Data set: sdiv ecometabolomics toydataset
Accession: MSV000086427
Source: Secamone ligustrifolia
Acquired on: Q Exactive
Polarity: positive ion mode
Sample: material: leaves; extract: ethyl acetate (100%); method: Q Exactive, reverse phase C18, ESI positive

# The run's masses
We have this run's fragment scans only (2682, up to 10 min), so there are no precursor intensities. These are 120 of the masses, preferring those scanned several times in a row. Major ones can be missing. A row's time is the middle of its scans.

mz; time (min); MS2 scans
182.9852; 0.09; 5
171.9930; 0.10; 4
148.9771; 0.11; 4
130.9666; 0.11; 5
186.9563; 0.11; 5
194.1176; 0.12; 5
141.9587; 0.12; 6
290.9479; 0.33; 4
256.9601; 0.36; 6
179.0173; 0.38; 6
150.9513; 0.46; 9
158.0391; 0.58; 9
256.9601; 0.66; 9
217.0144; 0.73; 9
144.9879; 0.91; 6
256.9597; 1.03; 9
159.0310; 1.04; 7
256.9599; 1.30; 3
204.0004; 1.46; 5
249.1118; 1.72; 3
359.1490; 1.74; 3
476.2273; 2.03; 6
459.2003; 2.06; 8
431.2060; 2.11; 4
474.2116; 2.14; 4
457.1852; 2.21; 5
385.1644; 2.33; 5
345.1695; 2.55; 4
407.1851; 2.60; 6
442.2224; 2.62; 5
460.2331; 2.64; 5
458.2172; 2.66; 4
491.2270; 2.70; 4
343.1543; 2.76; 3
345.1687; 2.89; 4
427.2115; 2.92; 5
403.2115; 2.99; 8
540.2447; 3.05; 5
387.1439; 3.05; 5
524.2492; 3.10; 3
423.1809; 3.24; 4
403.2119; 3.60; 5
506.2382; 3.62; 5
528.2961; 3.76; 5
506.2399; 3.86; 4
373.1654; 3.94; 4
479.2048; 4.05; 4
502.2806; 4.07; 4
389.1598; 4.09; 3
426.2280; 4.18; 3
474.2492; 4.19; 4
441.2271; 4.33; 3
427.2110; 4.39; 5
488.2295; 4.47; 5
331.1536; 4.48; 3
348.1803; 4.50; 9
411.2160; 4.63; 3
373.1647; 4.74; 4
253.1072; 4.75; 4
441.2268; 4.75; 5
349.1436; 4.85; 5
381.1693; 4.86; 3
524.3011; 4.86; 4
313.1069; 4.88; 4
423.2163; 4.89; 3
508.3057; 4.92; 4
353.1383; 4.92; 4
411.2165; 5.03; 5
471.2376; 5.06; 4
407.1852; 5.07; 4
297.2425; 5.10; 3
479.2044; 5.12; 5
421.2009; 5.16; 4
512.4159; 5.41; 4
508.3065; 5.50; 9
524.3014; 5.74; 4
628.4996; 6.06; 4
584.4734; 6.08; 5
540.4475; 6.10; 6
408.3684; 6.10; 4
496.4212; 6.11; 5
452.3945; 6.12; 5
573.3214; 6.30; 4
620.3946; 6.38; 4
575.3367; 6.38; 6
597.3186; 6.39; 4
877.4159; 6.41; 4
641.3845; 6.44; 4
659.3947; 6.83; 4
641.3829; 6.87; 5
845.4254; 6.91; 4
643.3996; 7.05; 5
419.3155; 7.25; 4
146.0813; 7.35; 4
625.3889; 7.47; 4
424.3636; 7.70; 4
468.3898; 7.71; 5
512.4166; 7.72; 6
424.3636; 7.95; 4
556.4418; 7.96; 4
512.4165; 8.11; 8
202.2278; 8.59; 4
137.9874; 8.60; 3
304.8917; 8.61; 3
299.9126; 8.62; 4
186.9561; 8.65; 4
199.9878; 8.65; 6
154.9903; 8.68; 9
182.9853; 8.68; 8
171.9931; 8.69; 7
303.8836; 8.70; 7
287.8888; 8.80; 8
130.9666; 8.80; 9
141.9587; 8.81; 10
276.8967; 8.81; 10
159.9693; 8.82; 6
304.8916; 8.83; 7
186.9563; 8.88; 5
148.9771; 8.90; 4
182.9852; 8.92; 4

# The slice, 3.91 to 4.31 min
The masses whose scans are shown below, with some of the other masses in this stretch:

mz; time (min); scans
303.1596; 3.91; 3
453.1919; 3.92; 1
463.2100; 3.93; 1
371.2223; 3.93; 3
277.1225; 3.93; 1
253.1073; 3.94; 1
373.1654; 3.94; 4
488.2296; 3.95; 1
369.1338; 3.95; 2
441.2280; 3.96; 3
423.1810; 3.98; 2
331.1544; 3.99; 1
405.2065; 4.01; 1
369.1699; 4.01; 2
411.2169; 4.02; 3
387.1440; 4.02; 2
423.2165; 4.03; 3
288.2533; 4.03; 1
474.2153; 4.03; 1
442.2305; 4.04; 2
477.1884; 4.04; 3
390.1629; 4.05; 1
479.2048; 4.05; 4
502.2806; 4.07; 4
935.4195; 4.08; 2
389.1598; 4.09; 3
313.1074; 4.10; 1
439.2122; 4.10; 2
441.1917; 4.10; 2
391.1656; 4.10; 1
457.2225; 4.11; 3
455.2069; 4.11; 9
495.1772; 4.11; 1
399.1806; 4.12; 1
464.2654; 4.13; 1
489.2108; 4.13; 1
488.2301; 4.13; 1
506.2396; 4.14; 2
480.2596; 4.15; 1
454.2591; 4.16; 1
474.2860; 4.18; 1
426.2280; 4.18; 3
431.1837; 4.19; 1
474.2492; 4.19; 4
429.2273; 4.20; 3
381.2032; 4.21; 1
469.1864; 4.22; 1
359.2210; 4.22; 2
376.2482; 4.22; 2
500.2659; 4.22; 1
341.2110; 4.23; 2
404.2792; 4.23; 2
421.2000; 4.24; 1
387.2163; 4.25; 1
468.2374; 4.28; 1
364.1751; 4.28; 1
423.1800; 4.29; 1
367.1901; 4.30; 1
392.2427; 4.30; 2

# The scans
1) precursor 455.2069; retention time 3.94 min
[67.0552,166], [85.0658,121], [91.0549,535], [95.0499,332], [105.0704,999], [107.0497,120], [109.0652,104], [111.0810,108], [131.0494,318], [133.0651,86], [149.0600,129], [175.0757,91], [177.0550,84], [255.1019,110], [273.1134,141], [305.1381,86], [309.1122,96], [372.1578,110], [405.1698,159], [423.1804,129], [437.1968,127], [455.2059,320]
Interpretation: Composition C26H31O7+; not identified further. (p = 0.99)

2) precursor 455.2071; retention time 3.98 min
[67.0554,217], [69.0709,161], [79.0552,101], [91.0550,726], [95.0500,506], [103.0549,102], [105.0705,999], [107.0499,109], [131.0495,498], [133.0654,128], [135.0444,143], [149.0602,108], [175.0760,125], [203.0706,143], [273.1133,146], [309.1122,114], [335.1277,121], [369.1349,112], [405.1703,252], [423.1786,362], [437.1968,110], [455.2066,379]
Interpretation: Composition C26H31O7+; not identified further. (p = 0.99)

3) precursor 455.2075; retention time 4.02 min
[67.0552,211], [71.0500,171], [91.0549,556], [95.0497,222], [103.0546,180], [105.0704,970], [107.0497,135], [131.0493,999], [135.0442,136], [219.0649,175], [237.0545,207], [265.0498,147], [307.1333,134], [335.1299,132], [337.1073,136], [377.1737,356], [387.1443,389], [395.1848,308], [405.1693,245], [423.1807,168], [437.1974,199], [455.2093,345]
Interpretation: Composition C26H31O7+; not identified further. (p = 0.99)

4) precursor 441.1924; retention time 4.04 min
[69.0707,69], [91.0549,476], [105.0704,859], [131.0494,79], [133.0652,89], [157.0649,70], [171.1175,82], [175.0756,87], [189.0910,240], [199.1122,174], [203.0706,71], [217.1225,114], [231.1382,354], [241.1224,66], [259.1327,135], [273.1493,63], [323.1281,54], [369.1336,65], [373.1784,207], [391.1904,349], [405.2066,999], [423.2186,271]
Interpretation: Tentative composition C25H29O7+. A better scan would help confirm this. (p = 0.79)

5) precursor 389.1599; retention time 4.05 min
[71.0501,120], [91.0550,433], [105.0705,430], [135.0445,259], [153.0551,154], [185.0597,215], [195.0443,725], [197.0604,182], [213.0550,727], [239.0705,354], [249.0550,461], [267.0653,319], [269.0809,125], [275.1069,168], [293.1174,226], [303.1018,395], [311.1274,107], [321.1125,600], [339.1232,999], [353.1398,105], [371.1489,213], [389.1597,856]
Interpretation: Composition C21H25O7+; not identified further. (p = 0.98)

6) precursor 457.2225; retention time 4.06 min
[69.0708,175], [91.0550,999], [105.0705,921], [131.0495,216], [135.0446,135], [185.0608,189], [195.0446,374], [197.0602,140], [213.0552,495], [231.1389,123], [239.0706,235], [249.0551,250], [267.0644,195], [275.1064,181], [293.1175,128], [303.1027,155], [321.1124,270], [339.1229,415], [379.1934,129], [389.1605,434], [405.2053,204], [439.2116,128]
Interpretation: Neutral losses: C5H8 to 389.1605. Tentative composition C26H33O7+. (p = 0.72)

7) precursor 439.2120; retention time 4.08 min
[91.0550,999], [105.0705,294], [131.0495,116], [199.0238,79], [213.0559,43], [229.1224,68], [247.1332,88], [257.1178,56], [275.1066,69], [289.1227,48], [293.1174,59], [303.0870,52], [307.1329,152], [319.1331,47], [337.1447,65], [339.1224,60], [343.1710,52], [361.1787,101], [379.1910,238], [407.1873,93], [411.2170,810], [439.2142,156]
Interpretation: Tentative composition C26H31O6+. A better scan would help confirm this. (p = 0.85).
Ranked candidates for C26H30O6 [M+H]+: C=C1C(C)CC(OC(=O)C=Cc2ccccc2)C2(C)C1C(=O)C=C1C(OC)OC(OC)C12 0.11; something else 0.89

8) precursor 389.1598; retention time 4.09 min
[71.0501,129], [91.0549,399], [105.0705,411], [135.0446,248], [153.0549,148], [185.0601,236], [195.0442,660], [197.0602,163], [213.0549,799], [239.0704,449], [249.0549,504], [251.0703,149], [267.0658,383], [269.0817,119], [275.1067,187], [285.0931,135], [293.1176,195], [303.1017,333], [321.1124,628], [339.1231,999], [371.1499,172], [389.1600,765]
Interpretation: Composition C21H25O7+; not identified further. (p = 0.98)

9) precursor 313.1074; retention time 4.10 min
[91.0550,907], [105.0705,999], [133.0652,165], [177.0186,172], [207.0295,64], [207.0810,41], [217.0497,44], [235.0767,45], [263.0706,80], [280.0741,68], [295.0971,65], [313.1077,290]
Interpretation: Composition C18H17O5+; not identified further. (p = 1.00) Class: Linear 1,3-diarylpropanoids.

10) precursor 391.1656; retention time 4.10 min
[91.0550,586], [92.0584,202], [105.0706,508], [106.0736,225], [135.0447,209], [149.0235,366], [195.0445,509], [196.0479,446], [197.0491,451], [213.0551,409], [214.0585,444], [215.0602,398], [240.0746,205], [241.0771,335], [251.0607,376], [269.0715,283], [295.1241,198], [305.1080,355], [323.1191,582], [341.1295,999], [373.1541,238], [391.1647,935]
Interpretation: By mass alone: 105.0706 C8H9+, 91.0550 C7H7+. Commonly read as 91.0550 (benzyl or tropylium), though other structures fit. Candidate ion formulas, none certain: C20H24FN2O5+ 0.41. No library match.

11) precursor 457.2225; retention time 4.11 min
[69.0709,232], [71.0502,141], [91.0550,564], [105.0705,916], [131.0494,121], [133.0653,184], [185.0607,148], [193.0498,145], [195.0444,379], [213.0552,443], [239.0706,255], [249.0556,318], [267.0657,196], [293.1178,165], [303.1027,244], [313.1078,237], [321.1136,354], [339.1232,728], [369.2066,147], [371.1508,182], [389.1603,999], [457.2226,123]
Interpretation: Neutral losses: C5H8 to 389.1603. Tentative composition C26H33O7+. (p = 0.72)

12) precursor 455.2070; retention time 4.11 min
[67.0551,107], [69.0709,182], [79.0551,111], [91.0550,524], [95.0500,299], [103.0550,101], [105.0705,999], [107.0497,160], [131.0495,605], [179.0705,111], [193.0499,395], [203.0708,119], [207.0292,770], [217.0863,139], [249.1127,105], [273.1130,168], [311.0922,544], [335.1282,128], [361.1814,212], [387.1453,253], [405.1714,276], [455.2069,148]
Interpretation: Tentative composition C26H31O7+. (p = 0.81)

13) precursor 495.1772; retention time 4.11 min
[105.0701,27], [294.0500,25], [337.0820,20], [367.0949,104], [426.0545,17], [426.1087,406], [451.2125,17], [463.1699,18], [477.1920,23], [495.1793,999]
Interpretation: Tentative composition C26H32KO7+. This ion alone may not settle the call. (p = 0.65)

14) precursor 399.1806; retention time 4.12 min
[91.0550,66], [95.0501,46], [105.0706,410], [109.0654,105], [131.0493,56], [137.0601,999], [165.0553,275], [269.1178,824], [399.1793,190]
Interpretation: Precursor ion composition C23H27O6+; no structure assigned.

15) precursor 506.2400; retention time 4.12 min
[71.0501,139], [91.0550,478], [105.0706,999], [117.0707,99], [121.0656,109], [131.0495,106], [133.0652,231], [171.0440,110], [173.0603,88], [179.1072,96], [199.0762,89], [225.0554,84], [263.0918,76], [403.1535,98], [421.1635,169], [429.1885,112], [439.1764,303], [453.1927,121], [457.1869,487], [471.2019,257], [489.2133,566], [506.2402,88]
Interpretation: By mass alone: 121.0656 C8H9O+, 117.0707 C9H9+, 105.0706 C8H9+, 91.0550 C7H7+, 71.0501 C4H7O+. Commonly read as 91.0550 (benzyl or tropylium), though other structures fit. Formula: undetermined. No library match.

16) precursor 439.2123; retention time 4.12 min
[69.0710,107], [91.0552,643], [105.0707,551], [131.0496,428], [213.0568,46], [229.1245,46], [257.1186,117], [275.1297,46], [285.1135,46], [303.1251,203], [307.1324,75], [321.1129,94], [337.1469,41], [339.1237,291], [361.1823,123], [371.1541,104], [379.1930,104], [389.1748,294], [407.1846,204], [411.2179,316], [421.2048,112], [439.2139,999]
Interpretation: Neutral losses: H2O to 421.2048, CO to 411.2179, C2H4O2 to 379.1930. Tentative composition C26H31O6+. (p = 0.80)

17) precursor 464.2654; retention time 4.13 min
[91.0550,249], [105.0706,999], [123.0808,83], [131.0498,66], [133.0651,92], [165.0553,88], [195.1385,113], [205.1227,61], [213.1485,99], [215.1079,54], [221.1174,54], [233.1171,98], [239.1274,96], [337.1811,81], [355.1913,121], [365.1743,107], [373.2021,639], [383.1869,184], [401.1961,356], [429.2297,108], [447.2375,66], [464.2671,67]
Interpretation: Neutral losses: H2O + NH3 to 429.2297. By mass alone: 123.0808 C8H11O+, 105.0706 C8H9+, 91.0550 C7H7+. Commonly read as 91.0550 (benzyl or tropylium), though other structures fit. Candidate ion formulas, none certain: C25H38NO7+ 0.23. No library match.

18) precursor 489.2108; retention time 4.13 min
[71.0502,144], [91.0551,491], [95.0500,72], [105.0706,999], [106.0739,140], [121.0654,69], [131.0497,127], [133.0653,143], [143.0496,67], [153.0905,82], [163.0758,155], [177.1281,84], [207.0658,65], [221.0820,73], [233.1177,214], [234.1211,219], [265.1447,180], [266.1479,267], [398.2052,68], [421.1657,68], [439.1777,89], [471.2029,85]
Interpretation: By mass alone: 121.0654 C8H9O+, 105.0706 C8H9+, 95.0500 C6H7O+, 91.0551 C7H7+. Commonly read as 91.0551 (benzyl or tropylium), though other structures fit. Candidate ion formulas, none certain: C25H30N4NaO5+ 0.08. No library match.

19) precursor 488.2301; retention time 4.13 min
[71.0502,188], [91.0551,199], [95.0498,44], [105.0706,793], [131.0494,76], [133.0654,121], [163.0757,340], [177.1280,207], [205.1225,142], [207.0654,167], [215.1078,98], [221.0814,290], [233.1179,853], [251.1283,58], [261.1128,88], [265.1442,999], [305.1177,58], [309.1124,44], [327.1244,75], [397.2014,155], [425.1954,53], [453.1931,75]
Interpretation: By mass alone: 105.0706 C8H9+, 91.0551 C7H7+. Commonly read as 91.0551 (benzyl or tropylium), though other structures fit. Formula: undetermined. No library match.

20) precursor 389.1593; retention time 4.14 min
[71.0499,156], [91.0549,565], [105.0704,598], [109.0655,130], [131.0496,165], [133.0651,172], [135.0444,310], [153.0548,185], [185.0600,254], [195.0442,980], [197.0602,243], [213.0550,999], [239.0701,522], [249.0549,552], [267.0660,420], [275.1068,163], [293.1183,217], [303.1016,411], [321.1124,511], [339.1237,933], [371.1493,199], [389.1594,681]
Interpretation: Neutral losses: H2O to 371.1493. Ion C21H25O7+, likely [M+H]+ of C21H24O7; structure open. (p = 0.81)

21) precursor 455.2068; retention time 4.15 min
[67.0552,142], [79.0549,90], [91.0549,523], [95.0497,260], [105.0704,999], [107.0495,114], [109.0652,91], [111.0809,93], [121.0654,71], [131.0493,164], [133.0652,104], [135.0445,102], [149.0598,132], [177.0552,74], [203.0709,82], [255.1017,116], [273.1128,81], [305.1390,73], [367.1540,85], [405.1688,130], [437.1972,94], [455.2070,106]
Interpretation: Composition C26H31O7+; not identified further. (p = 0.99)

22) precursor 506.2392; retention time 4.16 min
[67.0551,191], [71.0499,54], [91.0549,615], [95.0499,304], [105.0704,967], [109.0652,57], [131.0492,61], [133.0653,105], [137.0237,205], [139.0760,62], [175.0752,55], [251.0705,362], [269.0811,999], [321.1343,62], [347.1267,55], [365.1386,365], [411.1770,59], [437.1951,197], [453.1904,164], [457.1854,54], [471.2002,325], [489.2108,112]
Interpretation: By mass alone: 109.0652 C7H9O+, 105.0704 C8H9+, 95.0499 C6H7O+, 91.0549 C7H7+, 67.0551 C5H7+. Commonly read as 91.0549 (benzyl or tropylium), though other structures fit. Formula: undetermined. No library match.

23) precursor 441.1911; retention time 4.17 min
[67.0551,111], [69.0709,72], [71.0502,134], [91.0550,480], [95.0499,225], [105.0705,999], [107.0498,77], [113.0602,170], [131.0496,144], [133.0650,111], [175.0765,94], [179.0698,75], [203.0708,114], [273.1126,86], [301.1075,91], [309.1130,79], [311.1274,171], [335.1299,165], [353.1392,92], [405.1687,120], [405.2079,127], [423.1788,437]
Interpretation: Tentative composition C25H29O7+. (p = 0.83)

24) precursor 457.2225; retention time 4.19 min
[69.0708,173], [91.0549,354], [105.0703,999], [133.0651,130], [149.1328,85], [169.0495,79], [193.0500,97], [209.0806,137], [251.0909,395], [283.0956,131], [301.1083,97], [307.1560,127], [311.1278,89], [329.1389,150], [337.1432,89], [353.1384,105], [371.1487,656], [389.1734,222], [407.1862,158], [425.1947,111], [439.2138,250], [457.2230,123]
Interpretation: Neutral losses: H2O to 439.2138. Tentative composition C26H33O7+. (p = 0.86)

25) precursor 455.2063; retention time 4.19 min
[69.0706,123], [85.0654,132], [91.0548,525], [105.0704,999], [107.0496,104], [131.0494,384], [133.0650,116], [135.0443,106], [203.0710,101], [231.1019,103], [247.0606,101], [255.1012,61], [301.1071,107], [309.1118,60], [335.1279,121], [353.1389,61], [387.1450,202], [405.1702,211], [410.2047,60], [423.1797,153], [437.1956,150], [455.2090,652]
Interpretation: Composition C26H31O7+; not identified further. (p = 1.00)

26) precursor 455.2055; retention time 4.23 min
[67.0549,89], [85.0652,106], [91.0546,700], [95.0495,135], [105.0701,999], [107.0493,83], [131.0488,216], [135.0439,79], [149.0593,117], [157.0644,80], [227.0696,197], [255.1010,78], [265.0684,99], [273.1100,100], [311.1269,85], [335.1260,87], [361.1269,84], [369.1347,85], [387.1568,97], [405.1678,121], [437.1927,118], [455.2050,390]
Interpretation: Composition C26H31O7+; not identified further. A better scan would help confirm this. (p = 0.98)

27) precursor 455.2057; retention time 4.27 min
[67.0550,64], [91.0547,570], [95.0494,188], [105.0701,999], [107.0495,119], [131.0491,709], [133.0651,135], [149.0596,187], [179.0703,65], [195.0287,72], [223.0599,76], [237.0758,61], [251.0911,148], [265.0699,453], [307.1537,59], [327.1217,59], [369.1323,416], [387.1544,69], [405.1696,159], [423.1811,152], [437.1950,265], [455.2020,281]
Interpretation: Composition C26H31O7+; not identified further. (p = 1.00)

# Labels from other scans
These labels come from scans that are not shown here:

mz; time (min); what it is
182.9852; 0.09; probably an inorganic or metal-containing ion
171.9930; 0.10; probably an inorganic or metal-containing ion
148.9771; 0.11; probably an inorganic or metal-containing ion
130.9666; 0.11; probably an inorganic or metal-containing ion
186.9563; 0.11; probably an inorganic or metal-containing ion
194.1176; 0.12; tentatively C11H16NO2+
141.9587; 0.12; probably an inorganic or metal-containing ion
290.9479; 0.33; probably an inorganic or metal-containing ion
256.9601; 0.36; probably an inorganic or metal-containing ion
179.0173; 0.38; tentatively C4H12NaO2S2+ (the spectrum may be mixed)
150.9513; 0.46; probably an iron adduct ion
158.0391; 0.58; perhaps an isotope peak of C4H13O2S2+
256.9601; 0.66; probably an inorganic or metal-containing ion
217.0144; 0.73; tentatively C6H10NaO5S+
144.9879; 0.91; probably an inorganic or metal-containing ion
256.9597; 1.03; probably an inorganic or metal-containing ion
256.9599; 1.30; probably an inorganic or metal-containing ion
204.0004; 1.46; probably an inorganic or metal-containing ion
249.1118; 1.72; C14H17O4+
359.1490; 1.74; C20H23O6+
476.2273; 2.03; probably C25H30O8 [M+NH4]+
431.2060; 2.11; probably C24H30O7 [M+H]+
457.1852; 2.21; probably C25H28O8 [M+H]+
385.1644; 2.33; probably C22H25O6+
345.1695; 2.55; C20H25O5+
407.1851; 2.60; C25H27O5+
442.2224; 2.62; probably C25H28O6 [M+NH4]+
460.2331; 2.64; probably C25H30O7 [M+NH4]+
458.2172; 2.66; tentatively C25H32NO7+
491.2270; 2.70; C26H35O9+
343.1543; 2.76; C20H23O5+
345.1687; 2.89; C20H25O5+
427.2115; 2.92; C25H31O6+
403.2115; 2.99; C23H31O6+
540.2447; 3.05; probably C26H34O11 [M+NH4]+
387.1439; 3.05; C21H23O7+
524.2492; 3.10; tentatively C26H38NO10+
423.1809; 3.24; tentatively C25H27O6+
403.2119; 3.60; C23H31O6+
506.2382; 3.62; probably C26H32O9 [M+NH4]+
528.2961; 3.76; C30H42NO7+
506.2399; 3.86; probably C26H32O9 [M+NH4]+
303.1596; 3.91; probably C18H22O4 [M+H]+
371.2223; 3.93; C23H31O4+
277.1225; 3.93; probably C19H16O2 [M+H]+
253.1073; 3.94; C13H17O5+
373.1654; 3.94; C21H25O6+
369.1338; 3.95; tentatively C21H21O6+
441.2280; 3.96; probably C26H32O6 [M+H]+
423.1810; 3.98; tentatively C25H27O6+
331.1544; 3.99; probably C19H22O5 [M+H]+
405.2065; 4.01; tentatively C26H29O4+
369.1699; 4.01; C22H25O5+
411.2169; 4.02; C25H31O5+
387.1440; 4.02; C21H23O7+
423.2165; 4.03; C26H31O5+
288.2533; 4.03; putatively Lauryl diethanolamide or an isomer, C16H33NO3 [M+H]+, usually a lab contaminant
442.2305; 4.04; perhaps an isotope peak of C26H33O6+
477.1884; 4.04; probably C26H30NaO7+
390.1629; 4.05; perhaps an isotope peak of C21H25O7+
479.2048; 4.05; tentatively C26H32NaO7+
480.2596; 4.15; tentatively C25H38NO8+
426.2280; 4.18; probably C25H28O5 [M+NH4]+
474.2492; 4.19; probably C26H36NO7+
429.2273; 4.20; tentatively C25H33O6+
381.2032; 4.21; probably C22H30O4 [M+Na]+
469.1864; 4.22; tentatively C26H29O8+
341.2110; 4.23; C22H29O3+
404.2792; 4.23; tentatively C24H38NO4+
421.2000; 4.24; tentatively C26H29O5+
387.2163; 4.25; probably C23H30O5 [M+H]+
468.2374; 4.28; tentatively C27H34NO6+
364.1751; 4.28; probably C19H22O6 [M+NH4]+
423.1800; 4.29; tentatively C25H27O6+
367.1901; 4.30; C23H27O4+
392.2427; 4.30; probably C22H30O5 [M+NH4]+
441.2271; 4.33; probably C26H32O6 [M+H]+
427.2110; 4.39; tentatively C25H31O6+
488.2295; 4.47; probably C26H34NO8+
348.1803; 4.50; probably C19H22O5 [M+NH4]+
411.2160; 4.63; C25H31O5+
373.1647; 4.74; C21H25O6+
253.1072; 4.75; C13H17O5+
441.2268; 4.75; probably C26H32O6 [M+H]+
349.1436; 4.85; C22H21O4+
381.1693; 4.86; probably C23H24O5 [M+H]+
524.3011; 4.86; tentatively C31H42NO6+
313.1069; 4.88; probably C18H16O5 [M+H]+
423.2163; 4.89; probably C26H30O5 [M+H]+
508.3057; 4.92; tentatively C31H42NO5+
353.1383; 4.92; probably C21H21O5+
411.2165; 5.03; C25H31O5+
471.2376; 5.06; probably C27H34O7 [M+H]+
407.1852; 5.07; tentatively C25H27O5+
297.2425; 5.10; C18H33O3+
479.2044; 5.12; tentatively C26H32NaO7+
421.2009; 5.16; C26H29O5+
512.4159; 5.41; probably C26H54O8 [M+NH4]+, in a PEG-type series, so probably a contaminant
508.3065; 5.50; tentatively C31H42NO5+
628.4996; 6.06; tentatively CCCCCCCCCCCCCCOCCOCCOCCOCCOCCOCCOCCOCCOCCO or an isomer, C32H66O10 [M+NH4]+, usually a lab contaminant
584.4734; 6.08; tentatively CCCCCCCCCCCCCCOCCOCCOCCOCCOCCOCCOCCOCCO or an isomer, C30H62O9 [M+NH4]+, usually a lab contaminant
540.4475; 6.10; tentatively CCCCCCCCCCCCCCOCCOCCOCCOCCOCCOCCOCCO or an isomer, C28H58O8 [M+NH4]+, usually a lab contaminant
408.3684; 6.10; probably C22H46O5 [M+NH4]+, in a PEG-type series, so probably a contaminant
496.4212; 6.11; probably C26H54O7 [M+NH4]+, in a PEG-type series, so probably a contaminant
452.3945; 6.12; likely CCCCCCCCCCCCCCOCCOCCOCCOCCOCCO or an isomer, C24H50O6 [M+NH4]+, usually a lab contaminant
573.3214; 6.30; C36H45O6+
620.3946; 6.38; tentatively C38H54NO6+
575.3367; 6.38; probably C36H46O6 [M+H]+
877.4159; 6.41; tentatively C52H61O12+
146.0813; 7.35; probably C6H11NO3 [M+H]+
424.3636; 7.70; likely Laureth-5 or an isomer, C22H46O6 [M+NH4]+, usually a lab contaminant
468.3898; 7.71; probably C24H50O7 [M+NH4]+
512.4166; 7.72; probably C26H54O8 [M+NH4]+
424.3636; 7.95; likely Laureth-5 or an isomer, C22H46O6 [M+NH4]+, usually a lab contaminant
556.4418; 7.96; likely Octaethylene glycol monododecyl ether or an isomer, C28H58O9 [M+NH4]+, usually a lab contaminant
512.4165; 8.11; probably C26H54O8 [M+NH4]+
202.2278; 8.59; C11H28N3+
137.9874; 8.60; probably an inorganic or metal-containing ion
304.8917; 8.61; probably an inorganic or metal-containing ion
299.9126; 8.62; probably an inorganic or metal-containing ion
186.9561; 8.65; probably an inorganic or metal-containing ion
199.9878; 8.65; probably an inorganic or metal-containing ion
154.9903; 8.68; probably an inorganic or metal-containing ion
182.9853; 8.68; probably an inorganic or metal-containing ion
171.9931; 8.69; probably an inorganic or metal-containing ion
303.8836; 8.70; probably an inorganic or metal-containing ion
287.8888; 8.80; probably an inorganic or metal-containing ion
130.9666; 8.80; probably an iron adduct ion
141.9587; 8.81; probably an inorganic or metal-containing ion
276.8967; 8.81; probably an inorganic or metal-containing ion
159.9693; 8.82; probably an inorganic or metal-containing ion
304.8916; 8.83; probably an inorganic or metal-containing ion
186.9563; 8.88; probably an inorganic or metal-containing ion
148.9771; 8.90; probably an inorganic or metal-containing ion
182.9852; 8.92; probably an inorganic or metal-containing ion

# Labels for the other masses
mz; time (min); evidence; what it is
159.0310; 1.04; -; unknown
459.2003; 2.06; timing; probably [M+H]+ of the molecule that gives 476.2273 (C25H30O8)
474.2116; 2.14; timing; probably [M+NH4]+ of the molecule that gives 457.1852 (C25H28O8)
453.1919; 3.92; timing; probably [M+H-2H2O]+ of the molecule that gives 506.2399 (C26H32O9)
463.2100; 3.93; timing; probably [M+Na]+ of the molecule that gives 441.2280 (C26H32O6)
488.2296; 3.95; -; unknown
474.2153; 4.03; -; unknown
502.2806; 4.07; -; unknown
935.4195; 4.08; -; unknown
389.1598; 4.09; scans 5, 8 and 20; probably C21H24O7 [M+H]+
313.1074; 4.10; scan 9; C18H17O5+
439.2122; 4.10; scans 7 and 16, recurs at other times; tentatively C26H31O6+ (perhaps background, or a peak's tail)
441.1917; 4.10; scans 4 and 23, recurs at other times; tentatively C25H29O7+ (perhaps background, or a peak's tail)
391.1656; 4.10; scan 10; unknown
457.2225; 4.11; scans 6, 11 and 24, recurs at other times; tentatively C26H33O7+ (perhaps background, or a peak's tail)
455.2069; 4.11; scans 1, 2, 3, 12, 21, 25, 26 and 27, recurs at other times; C26H31O7+ (perhaps background, or a peak's tail)
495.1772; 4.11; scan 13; tentatively C26H32KO7+
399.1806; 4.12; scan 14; C23H27O6+
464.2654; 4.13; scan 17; unknown
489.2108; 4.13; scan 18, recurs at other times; unknown (perhaps background, or a peak's tail)
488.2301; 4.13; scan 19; unknown
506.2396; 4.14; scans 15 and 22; unknown
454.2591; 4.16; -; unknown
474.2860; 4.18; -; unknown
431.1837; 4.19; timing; probably [M+Na]+ of the molecule that gives 426.2280 (C25H28O5)
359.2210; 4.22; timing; probably [M+H]+ of the molecule that gives 381.2032 (C22H30O4)
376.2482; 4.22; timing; probably [M+NH4]+ of the molecule that gives 381.2032 (C22H30O4)
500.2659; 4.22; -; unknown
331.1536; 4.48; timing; probably [M+H]+ of the molecule that gives 348.1803 (C19H22O5)
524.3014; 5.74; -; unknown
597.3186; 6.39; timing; probably [M+Na]+ of the molecule that gives 575.3367 (C36H46O6)
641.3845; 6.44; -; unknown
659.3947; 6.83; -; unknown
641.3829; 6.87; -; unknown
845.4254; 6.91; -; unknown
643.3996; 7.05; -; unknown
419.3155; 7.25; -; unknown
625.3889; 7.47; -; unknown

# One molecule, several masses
- At 2.03 min, 2 masses probably come from one molecule, C25H30O8: 476.2273 [M+NH4]+ and 459.2003 [M+H]+.
- At 2.21 min, 2 masses probably come from one molecule, C25H28O8: 457.1852 [M+H]+ and 474.2116 [M+NH4]+.
- At 3.86 min, 2 masses probably come from one molecule, C26H32O9: 506.2399 [M+NH4]+ and 453.1919 [M+H-2H2O]+.
- At 3.96 min, 2 masses probably come from one molecule, C26H32O6: 441.2280 [M+H]+ and 463.2100 [M+Na]+.
- At 4.18 min, 2 masses probably come from one molecule, C25H28O5: 426.2280 [M+NH4]+ and 431.1837 [M+Na]+.
- At 4.21 min, 3 masses probably come from one molecule, C22H30O4: 381.2032 [M+Na]+, 359.2210 [M+H]+ and 376.2482 [M+NH4]+.
- At 4.50 min, 2 masses probably come from one molecule, C19H22O5: 348.1803 [M+NH4]+ and 331.1536 [M+H]+.
- At 6.38 min, 2 masses probably come from one molecule, C36H46O6: 575.3367 [M+H]+ and 597.3186 [M+Na]+.